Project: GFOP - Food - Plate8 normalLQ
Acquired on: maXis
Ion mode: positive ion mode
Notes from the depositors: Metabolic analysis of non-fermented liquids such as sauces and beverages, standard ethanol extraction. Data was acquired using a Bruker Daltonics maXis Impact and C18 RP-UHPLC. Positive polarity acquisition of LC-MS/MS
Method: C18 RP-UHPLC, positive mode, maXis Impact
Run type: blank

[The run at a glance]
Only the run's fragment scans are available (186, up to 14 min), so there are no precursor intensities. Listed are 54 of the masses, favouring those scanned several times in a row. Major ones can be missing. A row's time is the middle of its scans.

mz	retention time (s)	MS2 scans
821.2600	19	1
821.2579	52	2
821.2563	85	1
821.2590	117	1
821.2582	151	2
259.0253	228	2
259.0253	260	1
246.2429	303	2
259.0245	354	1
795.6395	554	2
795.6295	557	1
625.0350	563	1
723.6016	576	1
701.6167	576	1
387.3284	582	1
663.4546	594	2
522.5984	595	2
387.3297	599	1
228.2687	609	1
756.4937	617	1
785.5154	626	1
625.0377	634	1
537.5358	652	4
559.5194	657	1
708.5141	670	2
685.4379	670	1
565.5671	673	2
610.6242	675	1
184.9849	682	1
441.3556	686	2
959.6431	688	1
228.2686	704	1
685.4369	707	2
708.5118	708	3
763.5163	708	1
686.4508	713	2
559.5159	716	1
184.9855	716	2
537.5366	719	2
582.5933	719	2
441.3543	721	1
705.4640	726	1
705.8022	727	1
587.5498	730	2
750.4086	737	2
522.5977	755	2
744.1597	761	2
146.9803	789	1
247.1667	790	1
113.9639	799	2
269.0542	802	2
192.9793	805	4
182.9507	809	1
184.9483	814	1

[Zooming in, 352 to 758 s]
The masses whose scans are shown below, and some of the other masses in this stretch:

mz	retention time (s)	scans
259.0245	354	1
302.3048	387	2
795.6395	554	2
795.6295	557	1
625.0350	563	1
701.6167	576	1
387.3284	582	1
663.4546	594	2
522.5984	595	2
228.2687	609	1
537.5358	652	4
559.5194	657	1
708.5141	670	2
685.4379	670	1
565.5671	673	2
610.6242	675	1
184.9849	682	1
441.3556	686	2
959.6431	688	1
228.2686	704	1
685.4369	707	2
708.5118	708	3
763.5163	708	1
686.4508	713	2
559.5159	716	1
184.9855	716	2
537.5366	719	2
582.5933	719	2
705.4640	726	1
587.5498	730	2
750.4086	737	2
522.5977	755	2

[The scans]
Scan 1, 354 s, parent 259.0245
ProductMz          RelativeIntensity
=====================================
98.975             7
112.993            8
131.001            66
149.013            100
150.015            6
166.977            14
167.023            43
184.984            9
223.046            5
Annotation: Likely metal adduct ion. (p = 0.82)

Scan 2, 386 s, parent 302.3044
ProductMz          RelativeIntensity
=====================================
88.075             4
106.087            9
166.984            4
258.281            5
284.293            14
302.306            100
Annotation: Ion C18H40NO2+, likely [M+H]+ of C18H39NO2; structure open. (p = 0.90).
Ranked candidates for C18H39NO2 [M+H]+:
- 2,2'-(Tetradecylimino)diethanol, CCCCCCCCCCCCCCN(CCO)CCO, p=37%
- other, p=63%
Assigned peaks:
- m/z 302.306 precursor
- m/z 284.293 C18H38NO+ (H2O lost)
- m/z 106.087 C4H12NO2+

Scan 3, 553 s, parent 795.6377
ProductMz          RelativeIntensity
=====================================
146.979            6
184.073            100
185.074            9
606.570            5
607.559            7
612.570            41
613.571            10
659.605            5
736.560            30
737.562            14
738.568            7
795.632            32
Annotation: Best ion formula, uncertain: C44H89N2NaO6P+. (p = 0.90).
Assigned peaks:
- m/z 795.632 precursor
- m/z 736.560 C41H80NNaO6P+ (C3H9N lost)

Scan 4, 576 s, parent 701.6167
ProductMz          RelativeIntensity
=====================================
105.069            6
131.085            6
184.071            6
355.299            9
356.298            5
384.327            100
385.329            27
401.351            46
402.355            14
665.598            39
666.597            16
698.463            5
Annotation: Best ion formula, uncertain: C44H81N2O4+. (p = 0.67).
Ranked candidates for C44H80N2O4 [M+H]+:
- CCCCCCC(O)CCCCCCCCCCC(=O)NCc1cccc(CNC(=O)CCCCCCCCCCC(O)CCCCCC)c1, p=28%
- CCCCCCC(O)CCCCCCCCCCC(=O)NCc1ccc(CNC(=O)CCCCCCCCCCC(O)CCCCCC)cc1, p=17%
- CCCCCCCC(O)CCCCCCCCCC(=O)NCc1cccc(CNC(=O)CCCCCCCCCC(O)CCCCCCC)c1, p=3%
- other, p=52%
Assigned peaks:
- m/z 665.598 C44H77N2O2+ (2 H2O lost)
- m/z 401.351 C26H45N2O+
- m/z 384.327 C26H42NO+
- m/z 355.299 C25H39O+
- m/z 131.085 C10H11+
- m/z 105.069 C8H9+

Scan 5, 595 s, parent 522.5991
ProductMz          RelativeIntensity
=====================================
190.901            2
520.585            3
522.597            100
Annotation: The ion is C36H76N+. A better scan would help confirm this.

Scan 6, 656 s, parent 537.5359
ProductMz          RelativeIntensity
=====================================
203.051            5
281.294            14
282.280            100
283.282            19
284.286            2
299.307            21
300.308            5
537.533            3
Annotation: [M+H]+ of C34H68N2O2; a weak lead is N-[2-(hexadecanoylamino)ethyl]hexadecanamide, CCCCCCCCCCCCCCCC(=O)NCCNC(=O)CCCCCCCCCCCCCCC or something close to it. (p = 0.68). Class: Fatty Acyls.
Assigned peaks:
- m/z 537.533 precursor
- m/z 299.307 C18H39N2O+
- m/z 282.280 C18H36NO+
- m/z 281.294 C18H37N2+

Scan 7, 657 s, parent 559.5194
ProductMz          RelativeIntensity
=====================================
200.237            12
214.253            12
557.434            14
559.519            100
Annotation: The ion is C34H68N2NaO2+. This ion alone may not settle the call. (p = 0.98).
Assigned peaks:
- m/z 559.519 precursor
- m/z 214.253 C14H32N+
- m/z 200.237 C13H30N+

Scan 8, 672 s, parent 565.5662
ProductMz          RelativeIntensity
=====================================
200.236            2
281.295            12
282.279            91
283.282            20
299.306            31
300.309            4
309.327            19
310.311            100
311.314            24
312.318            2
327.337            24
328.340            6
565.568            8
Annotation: [M+H]+ of C36H72N2O2; a weak lead is N-[2-(hexadecanoylamino)ethyl]octadecanamide, CCCCCCCCCCCCCCCCCC(=O)NCCNC(=O)CCCCCCCCCCCCCCC or something close to it. (p = 0.52).
Ranked candidates for C36H72N2O2 [M+H]+:
- N-[2-(hexadecanoylamino)ethyl]octadecanamide, CCCCCCCCCCCCCCCCCC(=O)NCCNC(=O)CCCCCCCCCCCCCCC, p=43%
- other, p=57%
Assigned peaks:
- m/z 565.568 precursor
- m/z 327.337 C20H43N2O+
- m/z 310.311 C20H40NO+
- m/z 309.327 C20H41N2+
- m/z 299.306 C18H39N2O+
- m/z 282.279 C18H36NO+
- m/z 281.295 C18H37N2+

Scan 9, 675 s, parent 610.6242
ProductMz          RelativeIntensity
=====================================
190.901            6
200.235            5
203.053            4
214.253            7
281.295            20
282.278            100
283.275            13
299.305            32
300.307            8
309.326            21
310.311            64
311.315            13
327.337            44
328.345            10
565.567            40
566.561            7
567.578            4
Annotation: Neutral losses: C2H7N to 565.567. Ranked ion formulas (unconfirmed): C38H80N3O2+ 0.77. Assuming C38H80N3O2+: peaks explained: 566.561 C35H72N3O2+, 565.567 C36H73N2O2+, 327.337 C20H43N2O+, 310.311 C20H40NO+, 309.326 C20H41N2+, 299.305 C18H39N2O+, 283.275 C17H35N2O+, 282.278 C18H36NO+, 281.295 C18H37N2+, 214.253 C14H32N+.

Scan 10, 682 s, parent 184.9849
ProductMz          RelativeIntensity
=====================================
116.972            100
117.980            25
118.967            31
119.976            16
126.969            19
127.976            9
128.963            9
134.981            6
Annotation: Likely inorganic or metal-containing ion. (p = 0.80)

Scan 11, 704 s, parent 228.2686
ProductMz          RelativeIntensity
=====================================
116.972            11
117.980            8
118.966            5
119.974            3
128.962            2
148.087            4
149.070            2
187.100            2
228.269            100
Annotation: Likely inorganic or metal-containing ion. (p = 0.80)

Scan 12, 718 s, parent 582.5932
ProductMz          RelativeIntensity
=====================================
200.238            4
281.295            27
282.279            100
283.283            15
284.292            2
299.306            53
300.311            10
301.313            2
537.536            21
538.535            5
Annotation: Likely N-[2-(hexadecanoylamino)ethyl]octadecanamide, CCCCCCCCCCCCCCCCCC(=O)NCCNC(=O)CCCCCCCCCCCCCCC or a close isomer (C36H72N2O2, [M+NH4]+). (p = 0.71).
Assigned peaks:
- m/z 537.536 C34H69N2O2+ (C2H7N lost)
- m/z 299.306 C18H39N2O+
- m/z 282.279 C18H36NO+
- m/z 281.295 C18H37N2+

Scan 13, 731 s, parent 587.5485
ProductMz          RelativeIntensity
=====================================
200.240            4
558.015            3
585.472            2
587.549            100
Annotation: Best ion formula, uncertain: C36H72N2NaO2+. This ion alone may not settle the call.

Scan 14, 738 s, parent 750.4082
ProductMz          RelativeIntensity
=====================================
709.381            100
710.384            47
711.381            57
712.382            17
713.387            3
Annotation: Ranked ion formulas (unconfirmed): C39H60NO13+ 0.13.

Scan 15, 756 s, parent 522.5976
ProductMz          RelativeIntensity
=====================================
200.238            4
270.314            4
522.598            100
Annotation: The ion is C36H76N+. A better scan would help confirm this.

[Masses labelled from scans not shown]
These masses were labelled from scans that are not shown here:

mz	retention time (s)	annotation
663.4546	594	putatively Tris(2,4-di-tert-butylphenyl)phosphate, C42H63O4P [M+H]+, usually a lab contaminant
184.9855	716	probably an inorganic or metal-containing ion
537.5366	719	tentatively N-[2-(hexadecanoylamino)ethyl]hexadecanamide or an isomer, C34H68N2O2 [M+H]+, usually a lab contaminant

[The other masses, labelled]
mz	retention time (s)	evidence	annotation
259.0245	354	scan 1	probably a metal adduct ion
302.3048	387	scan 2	probably C18H39NO2 [M+H]+
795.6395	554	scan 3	tentatively C44H89N2NaO6P+
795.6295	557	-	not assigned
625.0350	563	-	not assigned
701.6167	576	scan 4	tentatively C44H81N2O4+
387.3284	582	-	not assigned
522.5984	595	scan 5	probably C36H76N+
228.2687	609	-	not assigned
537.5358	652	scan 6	tentatively N-[2-(hexadecanoylamino)ethyl]hexadecanamide or an isomer, C34H68N2O2 [M+H]+, usually a lab contaminant
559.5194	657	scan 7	probably C34H68N2NaO2+
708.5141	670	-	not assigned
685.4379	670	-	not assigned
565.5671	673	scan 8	tentatively N-[2-(hexadecanoylamino)ethyl]octadecanamide or an isomer, C36H72N2O2 [M+H]+, usually a lab contaminant
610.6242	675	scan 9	not assigned
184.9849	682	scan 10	probably an inorganic or metal-containing ion
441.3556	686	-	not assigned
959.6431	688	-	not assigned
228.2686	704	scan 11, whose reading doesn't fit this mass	not assigned
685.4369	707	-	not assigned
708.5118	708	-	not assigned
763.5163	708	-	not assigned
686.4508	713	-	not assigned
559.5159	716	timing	probably [M+Na]+ of the molecule that gives 537.5366 (tentatively N-[2-(hexadecanoylamino)ethyl]hexadecanamide or an isomer), usually a lab contaminant
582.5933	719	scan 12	likely N-[2-(hexadecanoylamino)ethyl]octadecanamide or an isomer, C36H72N2O2 [M+NH4]+, usually a lab contaminant
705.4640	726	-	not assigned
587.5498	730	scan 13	tentatively C36H72N2NaO2+
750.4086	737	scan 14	not assigned
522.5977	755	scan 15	probably C36H76N+

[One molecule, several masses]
- At 719 s, 2 masses probably come from one molecule, tentatively N-[2-(hexadecanoylamino)ethyl]hexadecanamide or an isomer (C34H68N2O2), usually a lab contaminant: 537.5366 [M+H]+ and 559.5159 [M+Na]+.